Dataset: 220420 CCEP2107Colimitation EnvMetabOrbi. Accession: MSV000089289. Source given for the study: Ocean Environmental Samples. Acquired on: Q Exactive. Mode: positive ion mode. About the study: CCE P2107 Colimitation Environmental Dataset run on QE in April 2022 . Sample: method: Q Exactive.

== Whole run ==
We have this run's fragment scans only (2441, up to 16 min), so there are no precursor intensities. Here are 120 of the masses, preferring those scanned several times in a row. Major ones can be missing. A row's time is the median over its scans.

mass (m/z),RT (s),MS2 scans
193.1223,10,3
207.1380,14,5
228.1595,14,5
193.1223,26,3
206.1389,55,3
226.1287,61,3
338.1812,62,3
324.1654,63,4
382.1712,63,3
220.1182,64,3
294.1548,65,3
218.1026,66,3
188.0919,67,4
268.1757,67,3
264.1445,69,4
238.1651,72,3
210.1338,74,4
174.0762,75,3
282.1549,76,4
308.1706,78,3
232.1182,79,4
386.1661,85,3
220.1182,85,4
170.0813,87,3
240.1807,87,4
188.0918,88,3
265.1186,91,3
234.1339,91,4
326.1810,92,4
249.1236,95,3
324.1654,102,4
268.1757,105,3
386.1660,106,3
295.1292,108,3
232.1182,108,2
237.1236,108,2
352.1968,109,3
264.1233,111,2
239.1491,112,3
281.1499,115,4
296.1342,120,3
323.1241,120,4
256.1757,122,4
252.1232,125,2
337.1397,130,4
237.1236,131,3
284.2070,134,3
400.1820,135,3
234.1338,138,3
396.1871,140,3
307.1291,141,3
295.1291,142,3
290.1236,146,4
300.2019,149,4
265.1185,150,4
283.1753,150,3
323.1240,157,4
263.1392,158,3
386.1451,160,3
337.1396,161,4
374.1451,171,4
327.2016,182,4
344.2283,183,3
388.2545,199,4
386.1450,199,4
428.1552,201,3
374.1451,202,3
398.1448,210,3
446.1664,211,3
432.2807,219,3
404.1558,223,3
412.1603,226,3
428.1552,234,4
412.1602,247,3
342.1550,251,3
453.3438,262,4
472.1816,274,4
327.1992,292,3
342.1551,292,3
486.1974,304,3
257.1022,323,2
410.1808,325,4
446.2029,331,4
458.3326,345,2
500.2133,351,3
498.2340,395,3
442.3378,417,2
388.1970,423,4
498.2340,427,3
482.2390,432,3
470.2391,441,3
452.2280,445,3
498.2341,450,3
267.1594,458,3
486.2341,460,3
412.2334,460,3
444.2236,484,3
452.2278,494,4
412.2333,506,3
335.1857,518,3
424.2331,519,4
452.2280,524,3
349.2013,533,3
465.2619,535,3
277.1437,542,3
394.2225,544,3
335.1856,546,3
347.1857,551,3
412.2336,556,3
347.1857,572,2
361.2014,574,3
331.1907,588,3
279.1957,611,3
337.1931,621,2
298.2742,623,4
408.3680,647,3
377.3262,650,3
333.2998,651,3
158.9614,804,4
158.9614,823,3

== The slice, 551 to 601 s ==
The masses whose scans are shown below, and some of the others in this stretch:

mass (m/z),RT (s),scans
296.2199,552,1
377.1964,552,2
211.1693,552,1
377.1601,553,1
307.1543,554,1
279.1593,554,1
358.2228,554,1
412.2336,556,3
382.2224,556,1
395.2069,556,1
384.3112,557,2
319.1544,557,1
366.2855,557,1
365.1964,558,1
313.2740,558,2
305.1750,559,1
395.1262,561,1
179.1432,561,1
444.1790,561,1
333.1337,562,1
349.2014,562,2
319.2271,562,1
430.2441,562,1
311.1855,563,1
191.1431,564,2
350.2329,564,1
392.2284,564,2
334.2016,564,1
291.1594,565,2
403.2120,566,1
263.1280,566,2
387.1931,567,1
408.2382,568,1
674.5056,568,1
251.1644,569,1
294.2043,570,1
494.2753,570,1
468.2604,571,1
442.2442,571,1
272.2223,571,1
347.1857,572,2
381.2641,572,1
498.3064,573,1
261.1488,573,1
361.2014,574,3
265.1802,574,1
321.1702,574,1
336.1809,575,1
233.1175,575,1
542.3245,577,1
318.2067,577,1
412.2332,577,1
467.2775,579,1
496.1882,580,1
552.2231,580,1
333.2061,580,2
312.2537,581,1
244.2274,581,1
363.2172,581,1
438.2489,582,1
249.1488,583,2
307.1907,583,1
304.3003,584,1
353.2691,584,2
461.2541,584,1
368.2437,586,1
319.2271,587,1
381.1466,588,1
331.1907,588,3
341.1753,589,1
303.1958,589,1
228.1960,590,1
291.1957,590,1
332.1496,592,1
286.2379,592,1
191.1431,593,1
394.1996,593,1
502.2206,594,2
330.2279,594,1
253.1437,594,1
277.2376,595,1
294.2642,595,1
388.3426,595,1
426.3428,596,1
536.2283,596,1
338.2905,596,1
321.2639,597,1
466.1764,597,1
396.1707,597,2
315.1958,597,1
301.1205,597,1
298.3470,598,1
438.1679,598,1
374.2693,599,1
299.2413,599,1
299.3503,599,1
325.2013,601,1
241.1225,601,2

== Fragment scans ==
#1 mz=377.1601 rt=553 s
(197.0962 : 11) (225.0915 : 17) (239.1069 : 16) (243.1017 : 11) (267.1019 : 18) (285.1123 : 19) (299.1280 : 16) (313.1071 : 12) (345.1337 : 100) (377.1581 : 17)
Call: C20H25O7+; most likely C20H24O7 as [M+H]+. No structure assigned. (p = 0.92)

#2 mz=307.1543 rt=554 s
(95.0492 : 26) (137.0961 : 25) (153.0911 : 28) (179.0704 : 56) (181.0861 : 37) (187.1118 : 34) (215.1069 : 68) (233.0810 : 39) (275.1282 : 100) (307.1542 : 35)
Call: C17H23O5+; most likely C17H22O5 as [M+H]+. No structure assigned. (p = 0.91)

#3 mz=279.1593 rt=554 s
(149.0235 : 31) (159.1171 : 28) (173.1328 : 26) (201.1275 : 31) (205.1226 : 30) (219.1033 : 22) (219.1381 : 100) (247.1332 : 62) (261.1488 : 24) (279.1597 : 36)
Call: The ion is C16H23O4+. (p = 1.00)

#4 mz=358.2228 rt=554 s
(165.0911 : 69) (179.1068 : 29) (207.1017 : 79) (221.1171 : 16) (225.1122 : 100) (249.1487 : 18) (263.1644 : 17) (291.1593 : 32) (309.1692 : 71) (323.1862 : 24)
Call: C18H32NO6+; most likely C18H28O6 as [M+NH4]+. No structure assigned. (p = 0.97)

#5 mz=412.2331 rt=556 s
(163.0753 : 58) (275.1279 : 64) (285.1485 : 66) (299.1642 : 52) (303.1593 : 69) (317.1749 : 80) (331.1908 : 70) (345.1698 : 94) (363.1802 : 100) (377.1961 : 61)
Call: C21H34NO7+; most likely C21H30O7 as [M+NH4]+. No structure assigned. (p = 0.96)

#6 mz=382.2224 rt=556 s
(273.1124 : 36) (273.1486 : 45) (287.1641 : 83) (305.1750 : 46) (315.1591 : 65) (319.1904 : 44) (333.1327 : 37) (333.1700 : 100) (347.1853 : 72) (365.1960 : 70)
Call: C20H32NO6+; most likely C20H28O6 as [M+NH4]+. No structure assigned. (p = 0.95)

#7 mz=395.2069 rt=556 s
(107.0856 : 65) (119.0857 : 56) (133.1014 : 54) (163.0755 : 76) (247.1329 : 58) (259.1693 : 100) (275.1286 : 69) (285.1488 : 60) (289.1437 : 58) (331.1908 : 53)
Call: Appears at about the same time as scan 5, and together they fit one molecule, C21H30O7, as [M+NH4]+ there and [M+H]+ here. So this ion is probably C21H31O7+.

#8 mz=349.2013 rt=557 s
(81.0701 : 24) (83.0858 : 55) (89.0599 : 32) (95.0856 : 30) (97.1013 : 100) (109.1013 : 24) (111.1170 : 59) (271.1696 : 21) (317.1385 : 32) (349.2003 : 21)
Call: The ion is C20H29O5+. (p = 1.00)

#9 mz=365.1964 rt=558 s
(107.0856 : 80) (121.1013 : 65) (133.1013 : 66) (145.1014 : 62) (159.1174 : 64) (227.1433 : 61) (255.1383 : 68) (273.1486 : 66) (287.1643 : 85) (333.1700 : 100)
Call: The ion is C20H29O6+. (p = 1.00)

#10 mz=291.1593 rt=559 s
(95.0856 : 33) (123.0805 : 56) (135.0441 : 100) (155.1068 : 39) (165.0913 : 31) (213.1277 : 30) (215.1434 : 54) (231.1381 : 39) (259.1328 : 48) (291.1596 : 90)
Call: The ion is C17H23O4+. (p = 1.00)

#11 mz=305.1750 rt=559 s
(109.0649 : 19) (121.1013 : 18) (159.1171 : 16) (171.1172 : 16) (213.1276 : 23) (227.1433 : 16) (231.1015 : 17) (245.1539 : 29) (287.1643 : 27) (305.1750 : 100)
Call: The ion is C18H25O4+. (p = 1.00)

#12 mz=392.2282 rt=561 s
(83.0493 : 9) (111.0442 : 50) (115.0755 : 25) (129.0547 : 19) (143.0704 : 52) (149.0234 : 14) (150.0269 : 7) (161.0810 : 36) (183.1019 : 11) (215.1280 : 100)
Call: C18H34NO8+; most likely C18H30O8 as [M+NH4]+. No structure assigned. (p = 0.98).
Candidates for C18H30O8 [M+NH4]+, with the chance of each:
  COC(=O)CCCCC(=O)OCCCCOC(=O)CCCCC(=O)OC 31%
  not listed 69%

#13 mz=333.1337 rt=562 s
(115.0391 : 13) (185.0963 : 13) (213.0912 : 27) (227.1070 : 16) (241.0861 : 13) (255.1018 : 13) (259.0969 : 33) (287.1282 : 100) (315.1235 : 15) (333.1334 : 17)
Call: C18H21O6+; most likely C18H20O6 as [M+H]+. No structure assigned. (p = 0.90)

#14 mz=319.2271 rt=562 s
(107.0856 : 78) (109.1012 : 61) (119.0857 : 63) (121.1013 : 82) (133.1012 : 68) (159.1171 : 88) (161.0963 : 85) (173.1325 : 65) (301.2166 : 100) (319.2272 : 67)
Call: The ion is C20H31O3+. (p = 1.00)

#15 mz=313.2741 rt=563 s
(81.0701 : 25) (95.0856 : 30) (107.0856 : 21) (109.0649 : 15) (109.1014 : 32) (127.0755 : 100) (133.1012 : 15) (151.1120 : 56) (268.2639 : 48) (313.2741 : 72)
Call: Tentative composition C19H37O3+. (p = 0.85)

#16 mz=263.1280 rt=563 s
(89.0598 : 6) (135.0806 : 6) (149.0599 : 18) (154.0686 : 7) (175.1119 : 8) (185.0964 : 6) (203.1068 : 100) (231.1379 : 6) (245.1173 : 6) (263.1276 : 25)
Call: The ion is C15H19O4+. (p = 1.00)

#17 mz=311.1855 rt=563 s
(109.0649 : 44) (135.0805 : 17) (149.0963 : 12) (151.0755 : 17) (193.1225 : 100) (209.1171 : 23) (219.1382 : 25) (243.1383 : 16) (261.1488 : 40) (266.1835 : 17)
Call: The ion is C17H27O5+. (p = 1.00)

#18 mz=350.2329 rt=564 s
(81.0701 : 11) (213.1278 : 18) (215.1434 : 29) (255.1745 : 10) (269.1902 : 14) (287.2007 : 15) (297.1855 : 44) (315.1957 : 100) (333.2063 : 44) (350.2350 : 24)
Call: C20H32NO4+; most likely C20H28O4 as [M+NH4]+. No structure assigned. (p = 0.99)

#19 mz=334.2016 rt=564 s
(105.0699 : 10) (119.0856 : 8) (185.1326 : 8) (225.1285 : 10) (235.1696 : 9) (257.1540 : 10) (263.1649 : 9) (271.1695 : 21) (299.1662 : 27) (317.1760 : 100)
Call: C19H28NO4+; most likely C19H24O4 as [M+NH4]+. No structure assigned. (p = 0.97)

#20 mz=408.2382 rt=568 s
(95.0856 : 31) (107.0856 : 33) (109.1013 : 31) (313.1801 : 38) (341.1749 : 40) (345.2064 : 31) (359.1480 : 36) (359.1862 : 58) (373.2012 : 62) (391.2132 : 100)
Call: Losses from the precursor: H2O + NH3 to 373.2012. The ion is C22H34NO6+. (p = 1.00)

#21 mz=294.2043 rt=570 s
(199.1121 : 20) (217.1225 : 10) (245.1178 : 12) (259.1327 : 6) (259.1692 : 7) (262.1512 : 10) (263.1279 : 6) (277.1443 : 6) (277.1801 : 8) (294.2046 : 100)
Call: The ion is C15H29NNaO3+. Another ion of the same compound would help confirm this.

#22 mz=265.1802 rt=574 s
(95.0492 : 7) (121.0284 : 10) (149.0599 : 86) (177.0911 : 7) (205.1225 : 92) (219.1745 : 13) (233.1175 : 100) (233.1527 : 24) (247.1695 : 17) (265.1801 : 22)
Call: Losses from the precursor: H2O to 247.1695, CH2O2 to 219.1745. C16H25O3+; most likely C16H24O3 as [M+H]+. No structure assigned. (p = 0.83)

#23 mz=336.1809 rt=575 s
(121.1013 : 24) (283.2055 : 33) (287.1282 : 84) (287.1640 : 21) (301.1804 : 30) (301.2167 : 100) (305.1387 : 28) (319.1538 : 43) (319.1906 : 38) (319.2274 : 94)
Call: Losses from the precursor: NH3 to 319.1538, CH5N to 305.1387. C18H26NO5+; most likely C18H22O5 as [M+NH4]+. No structure assigned. (p = 0.99)

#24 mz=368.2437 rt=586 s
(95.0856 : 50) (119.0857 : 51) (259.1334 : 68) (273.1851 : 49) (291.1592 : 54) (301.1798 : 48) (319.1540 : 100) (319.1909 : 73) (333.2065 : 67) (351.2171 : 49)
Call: Losses from the precursor: NH3 to 351.2171, H2O + NH3 to 333.2065. C20H34NO5+; most likely C20H30O5 as [M+NH4]+. No structure assigned. (p = 0.97)

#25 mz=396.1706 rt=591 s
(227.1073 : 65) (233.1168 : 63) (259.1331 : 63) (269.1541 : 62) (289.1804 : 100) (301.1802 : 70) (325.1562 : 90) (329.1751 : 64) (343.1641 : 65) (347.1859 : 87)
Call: Tentative composition C18H32Cl2NO4+. A better scan would help confirm this. (p = 0.89)

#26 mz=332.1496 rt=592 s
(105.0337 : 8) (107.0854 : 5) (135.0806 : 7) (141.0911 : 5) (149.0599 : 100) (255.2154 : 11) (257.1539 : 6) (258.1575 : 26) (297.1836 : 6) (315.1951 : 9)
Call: Tentative composition C18H22NO5+. (p = 0.78)

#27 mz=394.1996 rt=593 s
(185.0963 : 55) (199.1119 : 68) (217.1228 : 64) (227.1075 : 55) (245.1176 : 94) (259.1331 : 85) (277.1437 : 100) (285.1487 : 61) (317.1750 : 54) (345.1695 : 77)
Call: Likely calcium adduct ion: CaC15H34N2O7+. (p = 0.59)

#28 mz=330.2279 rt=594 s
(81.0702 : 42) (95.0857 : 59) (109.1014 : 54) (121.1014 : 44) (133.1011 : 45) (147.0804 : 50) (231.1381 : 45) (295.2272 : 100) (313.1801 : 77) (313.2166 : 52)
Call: C17H32NO5+; most likely C17H28O5 as [M+NH4]+. No structure assigned. A better scan would help confirm this. (p = 0.73)

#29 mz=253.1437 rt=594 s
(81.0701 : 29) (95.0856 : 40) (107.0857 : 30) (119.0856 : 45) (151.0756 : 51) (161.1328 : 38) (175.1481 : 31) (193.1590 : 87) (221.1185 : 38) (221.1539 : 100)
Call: Losses from the precursor: CH4O to 221.1185, C6H10O4 to 107.0857. Fragments with one fitting formula: 161.1328 C12H17+, 151.0756 C9H11O2+, 119.0856 C9H11+, 107.0857 C8H11+, 95.0856 C7H11+. Formula candidates: C14H21O4+ 0.79. If right, neutral C14H20O4, [M+H]+. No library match. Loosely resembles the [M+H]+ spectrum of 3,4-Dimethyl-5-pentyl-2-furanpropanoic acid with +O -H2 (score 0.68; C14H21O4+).

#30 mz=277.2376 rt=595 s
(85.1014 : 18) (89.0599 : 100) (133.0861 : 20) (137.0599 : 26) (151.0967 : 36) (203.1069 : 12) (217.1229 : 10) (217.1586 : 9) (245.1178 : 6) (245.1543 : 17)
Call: [M+H]+ of C15H32O4; a weak lead is 2-[2-(2-nonoxyethoxy)ethoxy]ethanol, CCCCCCCCCOCCOCCOCCO or something close to it. (p = 0.51).
Candidates for C15H32O4 [M+H]+, with the chance of each:
  2-[2-(2-nonoxyethoxy)ethoxy]ethanol, CCCCCCCCCOCCOCCOCCO 25%
  not listed 75%

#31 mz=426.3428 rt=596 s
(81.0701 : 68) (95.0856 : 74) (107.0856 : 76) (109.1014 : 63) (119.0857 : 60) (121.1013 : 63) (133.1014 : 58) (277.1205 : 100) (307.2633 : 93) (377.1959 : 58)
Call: C21H48NO7+; most likely C21H44O7 as [M+NH4]+. No structure assigned. (p = 0.88). Class: Organooxygen compounds. A better scan would help confirm this.
Candidates for C21H44O7 [M+NH4]+, with the chance of each:
  CCCCCCCCCOCCOCCOCCOCCOCCOCCO 18%
  not listed 82%

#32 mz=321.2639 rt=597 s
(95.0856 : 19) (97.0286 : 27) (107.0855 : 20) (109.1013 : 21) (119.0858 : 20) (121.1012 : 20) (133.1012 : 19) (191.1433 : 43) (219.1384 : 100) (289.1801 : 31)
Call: The ion is C17H37O5+. A better scan would help confirm this.

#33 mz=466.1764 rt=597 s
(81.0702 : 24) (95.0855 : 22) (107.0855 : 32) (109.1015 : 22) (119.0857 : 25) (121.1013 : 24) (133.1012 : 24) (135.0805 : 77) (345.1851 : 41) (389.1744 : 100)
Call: Fragments with one fitting formula: 135.0805 C9H11O+, 133.1012 C10H13+, 119.0857 C9H11+, 107.0855 C8H11+, 81.0702 C6H9+. No formula scored well. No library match.

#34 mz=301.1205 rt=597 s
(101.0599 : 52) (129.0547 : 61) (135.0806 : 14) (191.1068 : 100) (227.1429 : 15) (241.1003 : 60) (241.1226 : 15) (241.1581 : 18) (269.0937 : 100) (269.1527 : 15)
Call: Likely calcium adduct ion: CaC12H23NO5+. (p = 0.57)

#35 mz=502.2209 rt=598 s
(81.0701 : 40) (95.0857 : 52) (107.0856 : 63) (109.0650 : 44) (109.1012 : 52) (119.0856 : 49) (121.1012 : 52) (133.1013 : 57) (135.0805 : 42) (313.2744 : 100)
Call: C24H37ClNO8+; most likely C24H33ClO8 as [M+NH4]+. No structure assigned. A better scan would help confirm this. (p = 0.70)

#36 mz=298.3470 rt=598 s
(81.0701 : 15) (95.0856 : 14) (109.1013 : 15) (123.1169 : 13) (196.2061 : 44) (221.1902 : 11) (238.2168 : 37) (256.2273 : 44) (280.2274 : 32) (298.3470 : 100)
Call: Fragments with one fitting formula: 95.0856 C7H11+, 81.0701 C6H9+. No formula scored well. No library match.

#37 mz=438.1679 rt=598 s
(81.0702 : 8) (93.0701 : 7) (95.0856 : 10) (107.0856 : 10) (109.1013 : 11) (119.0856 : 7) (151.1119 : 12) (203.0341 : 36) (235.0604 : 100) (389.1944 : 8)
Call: Fragments with one fitting formula: 151.1119 C10H15O+, 109.1013 C8H13+, 107.0856 C8H11+, 95.0856 C7H11+, 81.0702 C6H9+. Formula candidates: C21H29NO7P+ 0.32. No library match.

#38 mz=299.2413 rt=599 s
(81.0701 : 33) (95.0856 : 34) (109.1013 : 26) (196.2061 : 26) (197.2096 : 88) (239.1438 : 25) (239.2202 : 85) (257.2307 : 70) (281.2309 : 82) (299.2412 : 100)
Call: Losses from the precursor: H2O to 281.2309, C2H2O to 257.2307, C2H4O2 to 239.2202. The ion is C17H32NO3+. What was isolated is the M+1 isotope of that ion.

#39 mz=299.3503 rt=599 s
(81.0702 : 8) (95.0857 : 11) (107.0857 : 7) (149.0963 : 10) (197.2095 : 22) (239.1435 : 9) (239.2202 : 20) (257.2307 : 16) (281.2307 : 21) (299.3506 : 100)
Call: Fragments with one fitting formula: 95.0857 C7H11+, 81.0702 C6H9+. No formula scored well. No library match.

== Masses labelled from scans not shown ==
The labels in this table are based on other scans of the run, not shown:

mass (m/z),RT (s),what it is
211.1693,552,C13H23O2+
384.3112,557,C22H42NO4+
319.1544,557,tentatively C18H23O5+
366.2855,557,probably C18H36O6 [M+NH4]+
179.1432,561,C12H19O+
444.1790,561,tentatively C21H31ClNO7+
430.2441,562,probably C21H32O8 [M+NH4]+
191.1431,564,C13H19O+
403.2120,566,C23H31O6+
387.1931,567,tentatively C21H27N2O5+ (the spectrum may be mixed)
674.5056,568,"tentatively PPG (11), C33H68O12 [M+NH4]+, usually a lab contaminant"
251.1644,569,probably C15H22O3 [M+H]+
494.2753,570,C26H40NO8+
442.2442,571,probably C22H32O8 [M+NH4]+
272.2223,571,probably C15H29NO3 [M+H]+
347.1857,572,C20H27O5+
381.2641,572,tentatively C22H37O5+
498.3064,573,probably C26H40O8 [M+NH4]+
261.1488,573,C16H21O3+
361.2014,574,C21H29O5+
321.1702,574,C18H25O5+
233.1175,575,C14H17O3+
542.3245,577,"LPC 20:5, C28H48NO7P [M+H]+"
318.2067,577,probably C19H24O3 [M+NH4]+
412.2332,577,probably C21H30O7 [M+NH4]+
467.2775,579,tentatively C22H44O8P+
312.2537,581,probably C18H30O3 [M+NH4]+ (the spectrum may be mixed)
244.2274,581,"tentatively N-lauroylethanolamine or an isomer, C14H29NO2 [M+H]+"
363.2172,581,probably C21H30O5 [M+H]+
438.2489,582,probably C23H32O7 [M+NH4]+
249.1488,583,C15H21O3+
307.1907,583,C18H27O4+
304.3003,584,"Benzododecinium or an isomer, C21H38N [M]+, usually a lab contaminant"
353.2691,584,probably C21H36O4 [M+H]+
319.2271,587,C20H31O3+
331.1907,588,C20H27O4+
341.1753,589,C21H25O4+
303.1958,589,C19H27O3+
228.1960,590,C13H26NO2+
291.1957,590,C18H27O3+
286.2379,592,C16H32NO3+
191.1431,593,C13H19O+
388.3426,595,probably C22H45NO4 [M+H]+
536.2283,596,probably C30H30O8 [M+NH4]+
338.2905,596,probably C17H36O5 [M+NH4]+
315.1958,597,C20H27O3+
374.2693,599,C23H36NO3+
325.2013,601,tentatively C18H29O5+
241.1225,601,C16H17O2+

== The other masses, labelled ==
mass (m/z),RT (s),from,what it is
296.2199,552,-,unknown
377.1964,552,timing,probably [M+H-H2O]+ of the molecule that gives 412.2336 (C21H30O7)
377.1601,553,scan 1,probably C20H24O7 [M+H]+
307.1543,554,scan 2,probably C17H22O5 [M+H]+
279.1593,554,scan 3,C16H23O4+
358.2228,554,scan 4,probably C18H28O6 [M+NH4]+
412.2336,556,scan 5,probably C21H30O7 [M+NH4]+
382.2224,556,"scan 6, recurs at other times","probably C20H28O6 [M+NH4]+ (perhaps background, or a peak's tail)"
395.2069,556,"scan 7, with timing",probably [M+H]+ of the molecule that gives 412.2336 (C21H30O7)
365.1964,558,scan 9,C20H29O6+
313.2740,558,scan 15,tentatively C19H37O3+
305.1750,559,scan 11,C18H25O4+
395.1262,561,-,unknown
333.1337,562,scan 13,probably C18H20O6 [M+H]+
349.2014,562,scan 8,C20H29O5+
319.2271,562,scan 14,C20H31O3+
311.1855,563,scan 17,C17H27O5+
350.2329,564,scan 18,probably C20H28O4 [M+NH4]+
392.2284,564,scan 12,probably C18H30O8 [M+NH4]+
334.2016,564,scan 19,probably C19H24O4 [M+NH4]+
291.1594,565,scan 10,C17H23O4+
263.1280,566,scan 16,C15H19O4+
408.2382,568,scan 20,C22H34NO6+
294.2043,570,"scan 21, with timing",probably [M+Na]+ of the molecule that gives 272.2223 (C15H29NO3)
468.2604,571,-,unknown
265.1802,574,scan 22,probably C16H24O3 [M+H]+
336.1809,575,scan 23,probably C18H22O5 [M+NH4]+
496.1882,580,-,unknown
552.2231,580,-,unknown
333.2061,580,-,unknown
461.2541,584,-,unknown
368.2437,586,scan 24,probably C20H30O5 [M+NH4]+
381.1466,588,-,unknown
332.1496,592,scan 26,tentatively C18H22NO5+
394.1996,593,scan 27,probably a calcium adduct ion
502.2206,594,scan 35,probably C24H33ClO8 [M+NH4]+
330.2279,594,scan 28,probably C17H28O5 [M+NH4]+
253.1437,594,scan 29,unknown
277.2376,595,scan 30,"tentatively 2-[2-(2-nonoxyethoxy)ethoxy]ethanol or an isomer, C15H32O4 [M+H]+, usually a lab contaminant"
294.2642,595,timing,"probably [M+NH4]+ of the molecule that gives 277.2376 (tentatively 2-[2-(2-nonoxyethoxy)ethoxy]ethanol or an isomer), usually a lab contaminant"
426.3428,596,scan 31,probably C21H44O7 [M+NH4]+
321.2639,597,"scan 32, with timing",probably [M+H]+ of the molecule that gives 338.2905 (C17H36O5)
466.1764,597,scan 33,unknown
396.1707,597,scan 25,tentatively C18H32Cl2NO4+
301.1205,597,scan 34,probably a calcium adduct ion
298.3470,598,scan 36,unknown
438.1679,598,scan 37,unknown
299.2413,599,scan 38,perhaps an isotope peak of C17H32NO3+
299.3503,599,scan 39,unknown

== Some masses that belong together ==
- At 556 s, 3 masses probably come from one molecule, C21H30O7: 412.2336 [M+NH4]+, 395.2069 [M+H]+ and 377.1964 [M+H-H2O]+.
- At 571 s, 2 masses probably come from one molecule, C15H29NO3: 272.2223 [M+H]+ and 294.2043 [M+Na]+.
- At 595 s, 2 masses probably come from one molecule, tentatively 2-[2-(2-nonoxyethoxy)ethoxy]ethanol or an isomer (C15H32O4), usually a lab contaminant: 277.2376 [M+H]+ and 294.2642 [M+NH4]+.
- At 596 s, 2 masses probably come from one molecule, C17H36O5: 338.2905 [M+NH4]+ and 321.2639 [M+H]+.